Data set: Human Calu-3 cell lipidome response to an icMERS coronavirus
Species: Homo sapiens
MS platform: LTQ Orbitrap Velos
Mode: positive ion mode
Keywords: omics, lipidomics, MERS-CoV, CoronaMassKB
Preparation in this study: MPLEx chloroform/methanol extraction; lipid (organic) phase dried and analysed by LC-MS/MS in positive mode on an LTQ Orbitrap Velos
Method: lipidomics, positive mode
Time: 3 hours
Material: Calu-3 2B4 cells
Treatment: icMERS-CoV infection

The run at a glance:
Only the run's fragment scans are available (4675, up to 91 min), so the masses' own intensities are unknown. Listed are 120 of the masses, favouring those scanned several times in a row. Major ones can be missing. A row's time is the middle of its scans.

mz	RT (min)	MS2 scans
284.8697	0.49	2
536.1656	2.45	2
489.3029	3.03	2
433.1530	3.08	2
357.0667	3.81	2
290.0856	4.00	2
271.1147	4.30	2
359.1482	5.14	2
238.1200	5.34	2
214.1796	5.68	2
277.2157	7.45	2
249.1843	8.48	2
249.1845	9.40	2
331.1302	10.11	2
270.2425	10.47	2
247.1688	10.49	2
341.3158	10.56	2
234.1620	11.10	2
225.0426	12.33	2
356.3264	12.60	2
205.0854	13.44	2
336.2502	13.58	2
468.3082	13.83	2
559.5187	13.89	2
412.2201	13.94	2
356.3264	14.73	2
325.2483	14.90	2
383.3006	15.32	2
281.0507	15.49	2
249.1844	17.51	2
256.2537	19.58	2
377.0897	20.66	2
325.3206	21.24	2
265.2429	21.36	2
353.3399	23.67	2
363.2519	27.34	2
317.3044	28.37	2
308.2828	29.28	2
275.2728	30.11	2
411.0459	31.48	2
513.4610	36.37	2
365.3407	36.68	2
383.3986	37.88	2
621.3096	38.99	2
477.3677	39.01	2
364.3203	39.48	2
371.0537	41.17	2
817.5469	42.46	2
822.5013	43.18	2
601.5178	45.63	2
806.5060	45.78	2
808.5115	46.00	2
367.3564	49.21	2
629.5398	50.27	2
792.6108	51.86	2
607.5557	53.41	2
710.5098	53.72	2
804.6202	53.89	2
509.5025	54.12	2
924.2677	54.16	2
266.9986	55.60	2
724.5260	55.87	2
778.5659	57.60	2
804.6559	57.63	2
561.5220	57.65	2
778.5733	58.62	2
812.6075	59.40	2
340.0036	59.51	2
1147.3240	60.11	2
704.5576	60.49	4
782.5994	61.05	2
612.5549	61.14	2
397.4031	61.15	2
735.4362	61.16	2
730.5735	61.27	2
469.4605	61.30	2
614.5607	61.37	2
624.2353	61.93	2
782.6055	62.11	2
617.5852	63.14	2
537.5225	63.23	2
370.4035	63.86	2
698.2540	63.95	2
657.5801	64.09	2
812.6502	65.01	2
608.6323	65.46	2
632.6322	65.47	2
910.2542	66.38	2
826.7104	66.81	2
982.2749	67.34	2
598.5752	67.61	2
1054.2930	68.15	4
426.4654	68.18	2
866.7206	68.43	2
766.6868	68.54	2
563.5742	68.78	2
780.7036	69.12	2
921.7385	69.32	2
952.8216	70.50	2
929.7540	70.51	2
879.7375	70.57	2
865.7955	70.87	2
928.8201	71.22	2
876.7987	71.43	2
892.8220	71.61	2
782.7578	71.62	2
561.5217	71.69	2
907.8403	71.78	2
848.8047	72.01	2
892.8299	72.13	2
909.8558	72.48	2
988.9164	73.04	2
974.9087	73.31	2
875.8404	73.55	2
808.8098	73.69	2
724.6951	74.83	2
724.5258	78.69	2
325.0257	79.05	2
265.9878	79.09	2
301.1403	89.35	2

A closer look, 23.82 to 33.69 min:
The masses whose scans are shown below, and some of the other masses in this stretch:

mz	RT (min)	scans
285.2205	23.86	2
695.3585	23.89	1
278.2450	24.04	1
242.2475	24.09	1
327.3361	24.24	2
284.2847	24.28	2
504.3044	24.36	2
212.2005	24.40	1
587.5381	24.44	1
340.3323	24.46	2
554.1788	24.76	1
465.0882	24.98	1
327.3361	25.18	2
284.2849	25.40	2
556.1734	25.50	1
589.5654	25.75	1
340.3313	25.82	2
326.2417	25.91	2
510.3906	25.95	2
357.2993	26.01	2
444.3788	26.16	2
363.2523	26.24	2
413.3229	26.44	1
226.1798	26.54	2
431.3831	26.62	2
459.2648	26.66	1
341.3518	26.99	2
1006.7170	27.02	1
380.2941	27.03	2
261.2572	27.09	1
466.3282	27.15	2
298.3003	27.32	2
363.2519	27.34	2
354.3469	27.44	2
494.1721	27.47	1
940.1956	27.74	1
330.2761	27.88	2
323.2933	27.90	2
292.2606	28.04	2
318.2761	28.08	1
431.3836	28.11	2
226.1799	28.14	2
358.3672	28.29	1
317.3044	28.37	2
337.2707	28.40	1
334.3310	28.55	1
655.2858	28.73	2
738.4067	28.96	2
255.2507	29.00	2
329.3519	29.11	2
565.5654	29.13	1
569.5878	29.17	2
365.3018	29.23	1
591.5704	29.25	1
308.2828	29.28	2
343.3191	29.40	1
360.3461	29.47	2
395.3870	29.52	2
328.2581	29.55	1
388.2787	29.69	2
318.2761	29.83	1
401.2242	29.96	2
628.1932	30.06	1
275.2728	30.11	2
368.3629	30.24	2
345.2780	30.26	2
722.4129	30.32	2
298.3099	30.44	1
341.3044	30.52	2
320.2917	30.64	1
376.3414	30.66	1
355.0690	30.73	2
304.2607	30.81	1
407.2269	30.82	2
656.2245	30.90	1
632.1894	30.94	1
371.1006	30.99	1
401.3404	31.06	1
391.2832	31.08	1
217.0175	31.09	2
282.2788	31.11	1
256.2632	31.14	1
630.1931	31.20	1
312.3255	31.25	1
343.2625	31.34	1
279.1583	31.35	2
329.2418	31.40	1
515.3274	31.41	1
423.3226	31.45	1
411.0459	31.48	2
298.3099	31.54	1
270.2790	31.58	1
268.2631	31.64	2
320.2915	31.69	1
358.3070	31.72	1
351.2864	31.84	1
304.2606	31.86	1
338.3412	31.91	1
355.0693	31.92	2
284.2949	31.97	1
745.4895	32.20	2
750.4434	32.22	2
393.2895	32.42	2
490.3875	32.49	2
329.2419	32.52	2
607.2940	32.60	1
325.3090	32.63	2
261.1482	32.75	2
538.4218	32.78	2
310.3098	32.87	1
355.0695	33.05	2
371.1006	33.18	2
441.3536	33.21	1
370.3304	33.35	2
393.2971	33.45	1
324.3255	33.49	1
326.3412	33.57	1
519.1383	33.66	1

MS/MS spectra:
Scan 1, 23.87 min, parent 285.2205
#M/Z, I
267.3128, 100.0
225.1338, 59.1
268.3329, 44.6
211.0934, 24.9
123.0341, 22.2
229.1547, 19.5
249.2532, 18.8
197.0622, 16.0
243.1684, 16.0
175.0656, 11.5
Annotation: Composition C20H29O+; not identified further. This scan alone may not settle the call. Much of the strong signal is not assigned to this ion.

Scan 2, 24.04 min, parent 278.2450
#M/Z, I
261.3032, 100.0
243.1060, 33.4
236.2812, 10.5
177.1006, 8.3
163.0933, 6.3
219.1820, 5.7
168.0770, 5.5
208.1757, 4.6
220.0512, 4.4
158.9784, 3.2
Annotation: Tentative composition C16H33NNaO+. This ion alone may not settle the call. Much of the strong signal is not assigned to this ion.

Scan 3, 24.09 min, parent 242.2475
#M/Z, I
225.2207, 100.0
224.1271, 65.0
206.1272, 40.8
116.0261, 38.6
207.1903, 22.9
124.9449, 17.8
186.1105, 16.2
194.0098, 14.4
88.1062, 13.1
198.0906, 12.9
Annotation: Tentative composition C15H32NO+. Much of the strong signal is not assigned to this ion.

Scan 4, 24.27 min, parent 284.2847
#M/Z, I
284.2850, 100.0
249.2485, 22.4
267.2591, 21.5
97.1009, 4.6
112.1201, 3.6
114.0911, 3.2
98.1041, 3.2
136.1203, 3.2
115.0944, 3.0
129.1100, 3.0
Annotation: Precursor loses NH3 to 267.2591, H2O + NH3 to 249.2485.

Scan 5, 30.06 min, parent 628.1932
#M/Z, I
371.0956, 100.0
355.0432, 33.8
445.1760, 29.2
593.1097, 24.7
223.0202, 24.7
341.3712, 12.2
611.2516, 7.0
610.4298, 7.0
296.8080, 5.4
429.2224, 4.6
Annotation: Tentative formulas, best first: C36H31NNaO8+ 0.09.

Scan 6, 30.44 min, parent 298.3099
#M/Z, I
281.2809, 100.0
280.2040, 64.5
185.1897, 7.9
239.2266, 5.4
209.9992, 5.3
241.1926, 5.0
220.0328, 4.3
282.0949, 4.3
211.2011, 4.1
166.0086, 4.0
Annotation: Tentative composition C19H40NO+.

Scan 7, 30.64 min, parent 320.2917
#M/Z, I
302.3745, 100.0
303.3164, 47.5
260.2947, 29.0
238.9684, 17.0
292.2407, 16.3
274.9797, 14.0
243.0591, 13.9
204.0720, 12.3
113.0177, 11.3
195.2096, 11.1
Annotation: Tentative composition C19H39NNaO+. This ion alone may not settle the call. Much of the strong signal is not assigned to this ion.

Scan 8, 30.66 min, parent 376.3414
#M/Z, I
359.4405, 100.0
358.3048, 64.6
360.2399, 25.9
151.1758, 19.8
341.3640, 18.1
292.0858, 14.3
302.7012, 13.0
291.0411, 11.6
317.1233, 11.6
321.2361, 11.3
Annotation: Tentative composition C21H46NO4+. This scan alone may not settle the call. Much of the strong signal is not assigned to this ion.

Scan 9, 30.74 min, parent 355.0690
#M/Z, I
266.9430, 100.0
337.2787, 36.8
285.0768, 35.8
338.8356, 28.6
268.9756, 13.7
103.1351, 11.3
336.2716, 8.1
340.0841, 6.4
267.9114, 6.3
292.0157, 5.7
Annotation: Reads as siloxane background ion. This scan alone may not settle the call.

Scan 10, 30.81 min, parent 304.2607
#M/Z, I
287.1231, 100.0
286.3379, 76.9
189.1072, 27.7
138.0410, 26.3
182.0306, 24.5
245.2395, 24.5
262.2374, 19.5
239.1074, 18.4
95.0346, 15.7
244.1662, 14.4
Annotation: Composition C18H35NNaO+; not identified further. This ion alone may not settle the call. Much of the strong signal is not assigned to this ion.

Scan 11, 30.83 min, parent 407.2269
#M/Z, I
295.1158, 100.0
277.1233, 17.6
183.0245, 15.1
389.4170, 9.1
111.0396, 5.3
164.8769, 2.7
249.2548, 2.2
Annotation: Composition C20H39O4S2+; not identified further. This scan alone may not settle the call. Much of the strong signal is not assigned to this ion.

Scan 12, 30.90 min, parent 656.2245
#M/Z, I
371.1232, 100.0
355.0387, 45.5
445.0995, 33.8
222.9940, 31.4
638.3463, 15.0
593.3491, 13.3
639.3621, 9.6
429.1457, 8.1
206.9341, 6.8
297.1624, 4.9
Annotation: Tentative composition C31H35N7NaO6S+.

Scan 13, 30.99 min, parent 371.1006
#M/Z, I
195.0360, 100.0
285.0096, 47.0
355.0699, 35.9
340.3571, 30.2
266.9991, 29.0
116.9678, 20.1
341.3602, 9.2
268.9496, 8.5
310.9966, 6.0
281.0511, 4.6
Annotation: Reads as siloxane background ion.

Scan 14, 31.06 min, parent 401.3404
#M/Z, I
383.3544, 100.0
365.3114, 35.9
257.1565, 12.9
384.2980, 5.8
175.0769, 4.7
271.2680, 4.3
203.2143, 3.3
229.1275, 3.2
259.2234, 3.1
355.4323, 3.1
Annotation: Composition C27H45O2+; not identified further. This scan alone may not settle the call. Much of the strong signal is not assigned to this ion.

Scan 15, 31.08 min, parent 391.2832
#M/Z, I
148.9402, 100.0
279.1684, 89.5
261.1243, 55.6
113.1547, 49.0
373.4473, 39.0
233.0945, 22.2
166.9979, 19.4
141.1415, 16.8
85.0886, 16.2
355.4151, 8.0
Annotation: Tentative composition C24H39O4+. This scan alone may not settle the call. Much of the strong signal is not assigned to this ion.

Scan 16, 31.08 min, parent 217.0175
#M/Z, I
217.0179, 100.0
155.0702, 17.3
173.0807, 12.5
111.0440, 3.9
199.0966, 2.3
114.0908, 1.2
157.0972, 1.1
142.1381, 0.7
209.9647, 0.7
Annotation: By mass alone: 111.0440 C6H7O2+.

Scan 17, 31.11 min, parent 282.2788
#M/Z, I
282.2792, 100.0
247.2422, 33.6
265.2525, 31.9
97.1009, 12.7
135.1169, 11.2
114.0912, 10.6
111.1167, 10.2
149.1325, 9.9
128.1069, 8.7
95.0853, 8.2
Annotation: Tentatively the lipid FA 18:1 amide (C18H35NO, [M+H]+).

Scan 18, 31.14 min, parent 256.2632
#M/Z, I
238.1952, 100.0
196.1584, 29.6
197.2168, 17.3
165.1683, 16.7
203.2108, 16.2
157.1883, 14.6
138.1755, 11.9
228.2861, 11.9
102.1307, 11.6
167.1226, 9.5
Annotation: Tentative composition C16H34NO+. Much of the strong signal is not assigned to this ion.

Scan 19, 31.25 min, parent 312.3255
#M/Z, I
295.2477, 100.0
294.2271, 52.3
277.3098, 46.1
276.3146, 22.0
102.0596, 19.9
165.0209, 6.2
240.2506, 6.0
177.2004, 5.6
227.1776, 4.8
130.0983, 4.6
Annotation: Tentative composition C20H42NO+. This scan alone may not settle the call. Much of the strong signal is not assigned to this ion.

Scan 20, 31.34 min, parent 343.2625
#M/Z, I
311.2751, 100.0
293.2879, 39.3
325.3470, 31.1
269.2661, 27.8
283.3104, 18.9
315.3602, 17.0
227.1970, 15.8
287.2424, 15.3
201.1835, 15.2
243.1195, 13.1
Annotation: Tentative composition C23H35O2+. This scan alone may not settle the call. Much of the strong signal is not assigned to this ion.

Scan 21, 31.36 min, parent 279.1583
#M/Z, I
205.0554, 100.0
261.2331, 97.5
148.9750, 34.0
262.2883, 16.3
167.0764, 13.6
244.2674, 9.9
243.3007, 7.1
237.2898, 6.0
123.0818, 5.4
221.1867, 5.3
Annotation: Composition C16H23O4+; not identified further. This scan alone may not settle the call. Much of the strong signal is not assigned to this ion.

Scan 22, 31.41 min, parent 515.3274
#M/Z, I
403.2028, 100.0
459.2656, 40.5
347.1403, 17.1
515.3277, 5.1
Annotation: Ion C31H48O4P+, likely [M+H]+ of C31H47O4P; structure open.

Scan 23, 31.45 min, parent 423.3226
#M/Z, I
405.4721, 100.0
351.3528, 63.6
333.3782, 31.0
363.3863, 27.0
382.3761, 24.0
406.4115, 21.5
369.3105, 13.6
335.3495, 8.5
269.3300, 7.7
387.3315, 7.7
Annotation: Tentative composition C27H44NaO2+. This ion alone may not settle the call. Much of the strong signal is not assigned to this ion.

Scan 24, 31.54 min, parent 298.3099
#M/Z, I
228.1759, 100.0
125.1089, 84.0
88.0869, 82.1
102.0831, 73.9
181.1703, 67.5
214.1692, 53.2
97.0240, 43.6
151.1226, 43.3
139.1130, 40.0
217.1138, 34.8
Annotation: Tentative composition C19H40NO+. Much of the strong signal is not assigned to this ion.

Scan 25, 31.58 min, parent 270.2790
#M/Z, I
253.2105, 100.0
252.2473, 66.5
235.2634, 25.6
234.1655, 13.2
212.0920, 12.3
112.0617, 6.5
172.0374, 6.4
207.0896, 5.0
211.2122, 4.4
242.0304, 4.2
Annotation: Tentative composition C17H36NO+. This scan alone may not settle the call. Much of the strong signal is not assigned to this ion.

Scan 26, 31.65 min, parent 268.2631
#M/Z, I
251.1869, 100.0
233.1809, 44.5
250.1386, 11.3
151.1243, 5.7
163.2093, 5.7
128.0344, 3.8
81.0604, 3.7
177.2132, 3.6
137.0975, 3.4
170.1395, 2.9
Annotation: Composition C17H34NO+; not identified further. This scan alone may not settle the call. Much of the strong signal is not assigned to this ion.

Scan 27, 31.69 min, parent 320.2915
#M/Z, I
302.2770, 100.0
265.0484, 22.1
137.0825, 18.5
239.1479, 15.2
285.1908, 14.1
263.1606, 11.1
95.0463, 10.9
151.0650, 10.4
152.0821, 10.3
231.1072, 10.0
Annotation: Composition C19H39NNaO+; not identified further. This ion alone may not settle the call.

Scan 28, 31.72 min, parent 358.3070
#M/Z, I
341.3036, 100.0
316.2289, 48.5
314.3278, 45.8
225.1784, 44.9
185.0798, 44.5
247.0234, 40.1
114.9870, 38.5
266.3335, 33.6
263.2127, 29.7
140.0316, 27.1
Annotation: Composition C22H41NNaO+; not identified further. This ion alone may not settle the call. Much of the strong signal is not assigned to this ion.

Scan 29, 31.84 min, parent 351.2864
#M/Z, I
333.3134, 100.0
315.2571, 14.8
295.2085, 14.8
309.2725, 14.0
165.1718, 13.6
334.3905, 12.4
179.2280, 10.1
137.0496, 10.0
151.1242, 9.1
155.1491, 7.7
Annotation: Tentative composition C20H40NaO3+. This ion alone may not settle the call. Much of the strong signal is not assigned to this ion.

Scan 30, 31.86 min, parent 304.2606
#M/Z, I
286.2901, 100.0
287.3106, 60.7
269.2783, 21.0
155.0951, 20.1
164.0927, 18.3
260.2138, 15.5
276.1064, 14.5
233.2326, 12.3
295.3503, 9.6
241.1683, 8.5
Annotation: Tentative composition C18H35NNaO+. This ion alone may not settle the call. Much of the strong signal is not assigned to this ion.

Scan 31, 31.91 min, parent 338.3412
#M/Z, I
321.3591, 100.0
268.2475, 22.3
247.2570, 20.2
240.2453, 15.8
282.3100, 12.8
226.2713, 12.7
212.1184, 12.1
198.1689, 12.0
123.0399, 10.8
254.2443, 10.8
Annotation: Tentative composition C22H44NO+. This scan alone may not settle the call. Much of the strong signal is not assigned to this ion.

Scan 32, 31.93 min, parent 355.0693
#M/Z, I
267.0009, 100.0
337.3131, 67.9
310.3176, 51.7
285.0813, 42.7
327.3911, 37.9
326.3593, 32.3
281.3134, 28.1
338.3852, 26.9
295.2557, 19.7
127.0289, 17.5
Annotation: Reads as siloxane background ion. This scan alone may not settle the call.

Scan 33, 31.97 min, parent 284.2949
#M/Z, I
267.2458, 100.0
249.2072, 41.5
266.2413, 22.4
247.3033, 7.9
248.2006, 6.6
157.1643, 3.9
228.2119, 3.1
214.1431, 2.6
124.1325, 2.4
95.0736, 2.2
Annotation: Tentative composition C18H38NO+. This scan alone may not settle the call. Much of the strong signal is not assigned to this ion.

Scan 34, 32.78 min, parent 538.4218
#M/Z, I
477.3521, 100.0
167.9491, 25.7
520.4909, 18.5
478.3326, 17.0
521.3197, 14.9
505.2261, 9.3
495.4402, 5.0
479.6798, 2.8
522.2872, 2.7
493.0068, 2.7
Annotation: Composition C28H61NO6P+; not identified further. This scan alone may not settle the call. Much of the strong signal is not assigned to this ion.

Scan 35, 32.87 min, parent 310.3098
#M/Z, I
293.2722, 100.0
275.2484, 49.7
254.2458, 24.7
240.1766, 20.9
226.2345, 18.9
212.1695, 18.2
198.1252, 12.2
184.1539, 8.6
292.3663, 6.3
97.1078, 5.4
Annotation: Tentative composition C20H40NO+.

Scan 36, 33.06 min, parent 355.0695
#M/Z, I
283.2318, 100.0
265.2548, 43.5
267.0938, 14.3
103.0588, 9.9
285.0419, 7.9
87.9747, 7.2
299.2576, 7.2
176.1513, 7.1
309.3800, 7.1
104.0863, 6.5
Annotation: Reads as siloxane background ion. This scan alone may not settle the call.

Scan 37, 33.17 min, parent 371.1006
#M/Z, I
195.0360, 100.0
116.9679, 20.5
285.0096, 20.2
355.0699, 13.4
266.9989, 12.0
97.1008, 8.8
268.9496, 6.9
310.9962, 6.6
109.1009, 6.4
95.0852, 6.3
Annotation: By mass alone: 109.1009 C8H13+, 97.1008 C7H13+, 95.0852 C7H11+.

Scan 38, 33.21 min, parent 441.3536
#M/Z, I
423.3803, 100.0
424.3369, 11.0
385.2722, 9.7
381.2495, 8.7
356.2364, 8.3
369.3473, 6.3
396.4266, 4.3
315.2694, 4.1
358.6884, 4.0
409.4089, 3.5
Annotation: Tentative composition C24H50NaO5+. This ion alone may not settle the call. Much of the strong signal is not assigned to this ion.

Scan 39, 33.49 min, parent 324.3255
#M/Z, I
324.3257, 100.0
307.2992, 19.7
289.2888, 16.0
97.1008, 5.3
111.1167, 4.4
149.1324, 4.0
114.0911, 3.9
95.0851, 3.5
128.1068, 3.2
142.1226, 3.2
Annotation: Ion C21H42NO+, likely [M+H]+ of C21H41NO; structure open. Class: Fatty Acyls.

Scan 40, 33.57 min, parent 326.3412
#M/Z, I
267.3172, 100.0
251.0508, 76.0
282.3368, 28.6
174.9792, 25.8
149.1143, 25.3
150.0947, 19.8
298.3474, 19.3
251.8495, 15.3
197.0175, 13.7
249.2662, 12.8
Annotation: Tentative composition C21H44NO+. Much of the strong signal is not assigned to this ion.

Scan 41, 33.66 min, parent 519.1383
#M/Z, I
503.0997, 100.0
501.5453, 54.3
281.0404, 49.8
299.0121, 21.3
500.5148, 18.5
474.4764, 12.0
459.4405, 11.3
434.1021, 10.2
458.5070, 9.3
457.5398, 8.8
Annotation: Reads as siloxane background ion. This scan alone may not settle the call.

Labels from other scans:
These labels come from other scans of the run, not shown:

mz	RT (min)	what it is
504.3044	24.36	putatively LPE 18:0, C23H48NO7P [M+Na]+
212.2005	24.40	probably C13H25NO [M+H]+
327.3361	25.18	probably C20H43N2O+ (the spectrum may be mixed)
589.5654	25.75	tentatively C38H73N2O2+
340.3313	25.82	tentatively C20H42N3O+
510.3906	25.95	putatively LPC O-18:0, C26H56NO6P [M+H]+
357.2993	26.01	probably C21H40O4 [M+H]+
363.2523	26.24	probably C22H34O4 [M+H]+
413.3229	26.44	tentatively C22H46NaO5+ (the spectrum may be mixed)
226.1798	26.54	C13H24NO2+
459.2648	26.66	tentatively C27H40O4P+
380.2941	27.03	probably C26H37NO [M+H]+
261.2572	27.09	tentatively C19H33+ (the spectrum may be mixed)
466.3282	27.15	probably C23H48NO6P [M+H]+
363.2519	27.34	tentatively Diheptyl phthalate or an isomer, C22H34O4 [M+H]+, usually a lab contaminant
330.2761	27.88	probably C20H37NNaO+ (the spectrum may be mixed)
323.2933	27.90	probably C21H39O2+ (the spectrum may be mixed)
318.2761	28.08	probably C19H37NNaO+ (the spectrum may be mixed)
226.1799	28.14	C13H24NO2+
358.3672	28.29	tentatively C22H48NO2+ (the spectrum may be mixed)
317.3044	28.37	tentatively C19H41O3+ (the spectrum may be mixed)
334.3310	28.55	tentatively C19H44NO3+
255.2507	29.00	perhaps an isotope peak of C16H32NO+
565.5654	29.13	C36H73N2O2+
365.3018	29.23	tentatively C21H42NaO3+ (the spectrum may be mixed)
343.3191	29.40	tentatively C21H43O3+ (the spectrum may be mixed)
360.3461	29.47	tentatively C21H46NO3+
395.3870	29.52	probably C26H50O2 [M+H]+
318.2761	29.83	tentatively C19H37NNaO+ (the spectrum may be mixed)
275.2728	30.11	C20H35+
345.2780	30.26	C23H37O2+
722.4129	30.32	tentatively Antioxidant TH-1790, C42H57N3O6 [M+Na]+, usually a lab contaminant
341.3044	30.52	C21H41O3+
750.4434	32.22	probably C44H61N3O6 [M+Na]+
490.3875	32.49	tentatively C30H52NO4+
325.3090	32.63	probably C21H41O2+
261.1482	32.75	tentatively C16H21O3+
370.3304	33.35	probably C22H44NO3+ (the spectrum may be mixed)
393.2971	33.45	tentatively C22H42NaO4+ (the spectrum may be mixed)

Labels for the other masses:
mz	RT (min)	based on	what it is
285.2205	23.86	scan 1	probably C20H29O+ (the spectrum may be mixed)
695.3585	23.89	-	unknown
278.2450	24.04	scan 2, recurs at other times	tentatively C16H33NNaO+ (the spectrum may be mixed) (perhaps background, or a peak's tail)
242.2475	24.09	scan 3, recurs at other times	tentatively C15H32NO+ (the spectrum may be mixed) (perhaps background, or a peak's tail)
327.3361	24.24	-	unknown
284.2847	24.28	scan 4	unknown
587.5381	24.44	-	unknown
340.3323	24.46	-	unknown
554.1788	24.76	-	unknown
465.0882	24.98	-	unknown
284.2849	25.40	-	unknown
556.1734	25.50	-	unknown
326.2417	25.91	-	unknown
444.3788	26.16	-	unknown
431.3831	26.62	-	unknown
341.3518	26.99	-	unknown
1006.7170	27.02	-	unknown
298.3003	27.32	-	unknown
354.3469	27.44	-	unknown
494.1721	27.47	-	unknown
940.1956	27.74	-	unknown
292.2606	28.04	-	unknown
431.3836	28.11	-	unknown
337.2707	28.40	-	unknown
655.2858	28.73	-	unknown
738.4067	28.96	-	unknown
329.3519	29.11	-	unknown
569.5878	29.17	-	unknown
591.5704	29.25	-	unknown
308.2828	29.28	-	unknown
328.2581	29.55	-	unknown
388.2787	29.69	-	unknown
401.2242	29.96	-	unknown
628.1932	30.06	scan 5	unknown
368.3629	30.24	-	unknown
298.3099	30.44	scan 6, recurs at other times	tentatively C19H40NO+ (perhaps background, or a peak's tail)
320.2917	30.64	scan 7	tentatively C19H39NNaO+ (the spectrum may be mixed)
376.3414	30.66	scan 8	tentatively C21H46NO4+ (the spectrum may be mixed)
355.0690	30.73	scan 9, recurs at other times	probably a siloxane background ion (perhaps background, or a peak's tail)
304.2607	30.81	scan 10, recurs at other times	probably C18H35NNaO+ (the spectrum may be mixed) (perhaps background, or a peak's tail)
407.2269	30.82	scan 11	probably C20H39O4S2+ (the spectrum may be mixed)
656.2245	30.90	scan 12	tentatively C31H35N7NaO6S+
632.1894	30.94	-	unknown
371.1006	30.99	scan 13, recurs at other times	probably a siloxane background ion (perhaps background, or a peak's tail)
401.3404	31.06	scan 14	probably C27H45O2+ (the spectrum may be mixed)
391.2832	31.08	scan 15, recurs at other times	tentatively C24H39O4+ (the spectrum may be mixed) (perhaps background, or a peak's tail)
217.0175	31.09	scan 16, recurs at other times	unknown (perhaps background, or a peak's tail)
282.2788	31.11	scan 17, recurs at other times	tentatively FA 18:1 amide, C18H35NO [M+H]+, usually a lab contaminant (perhaps background, or a peak's tail)
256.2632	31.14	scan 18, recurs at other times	tentatively C16H34NO+ (the spectrum may be mixed) (perhaps background, or a peak's tail)
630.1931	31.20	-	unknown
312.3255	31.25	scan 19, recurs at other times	tentatively C20H42NO+ (the spectrum may be mixed) (perhaps background, or a peak's tail)
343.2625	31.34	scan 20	tentatively C23H35O2+ (the spectrum may be mixed)
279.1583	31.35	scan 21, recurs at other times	probably C16H23O4+ (the spectrum may be mixed) (perhaps background, or a peak's tail)
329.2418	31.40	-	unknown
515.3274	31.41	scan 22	probably C31H47O4P [M+H]+
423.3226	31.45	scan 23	tentatively C27H44NaO2+ (the spectrum may be mixed)
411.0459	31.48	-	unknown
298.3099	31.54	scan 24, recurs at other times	tentatively C19H40NO+ (the spectrum may be mixed) (perhaps background, or a peak's tail)
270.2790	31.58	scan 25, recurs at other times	tentatively C17H36NO+ (the spectrum may be mixed) (perhaps background, or a peak's tail)
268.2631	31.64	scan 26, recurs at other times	probably C17H34NO+ (the spectrum may be mixed) (perhaps background, or a peak's tail)
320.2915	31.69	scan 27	probably C19H39NNaO+
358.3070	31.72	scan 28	probably C22H41NNaO+ (the spectrum may be mixed)
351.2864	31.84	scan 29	tentatively C20H40NaO3+ (the spectrum may be mixed)
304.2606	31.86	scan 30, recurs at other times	tentatively C18H35NNaO+ (the spectrum may be mixed) (perhaps background, or a peak's tail)
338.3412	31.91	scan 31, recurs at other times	tentatively C22H44NO+ (the spectrum may be mixed) (perhaps background, or a peak's tail)
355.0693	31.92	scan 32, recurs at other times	probably a siloxane background ion (perhaps background, or a peak's tail)
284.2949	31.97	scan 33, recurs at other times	tentatively C18H38NO+ (the spectrum may be mixed) (perhaps background, or a peak's tail)
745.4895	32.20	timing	probably [M+NH4]+ of the molecule that gives 750.4434 (C44H61N3O6)
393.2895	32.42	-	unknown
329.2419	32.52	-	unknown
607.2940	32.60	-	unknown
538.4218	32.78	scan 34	probably C28H61NO6P+ (the spectrum may be mixed)
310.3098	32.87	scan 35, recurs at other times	tentatively C20H40NO+ (perhaps background, or a peak's tail)
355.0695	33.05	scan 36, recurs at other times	probably a siloxane background ion (perhaps background, or a peak's tail)
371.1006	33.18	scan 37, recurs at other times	unknown (perhaps background, or a peak's tail)
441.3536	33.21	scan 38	tentatively C24H50NaO5+ (the spectrum may be mixed)
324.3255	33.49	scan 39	probably C21H41NO [M+H]+
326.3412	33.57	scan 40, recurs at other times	tentatively C21H44NO+ (the spectrum may be mixed) (perhaps background, or a peak's tail)
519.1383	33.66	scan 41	probably a siloxane background ion

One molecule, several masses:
- At 32.22 min, 2 masses probably come from one molecule, C44H61N3O6: 750.4434 [M+Na]+ and 745.4895 [M+NH4]+.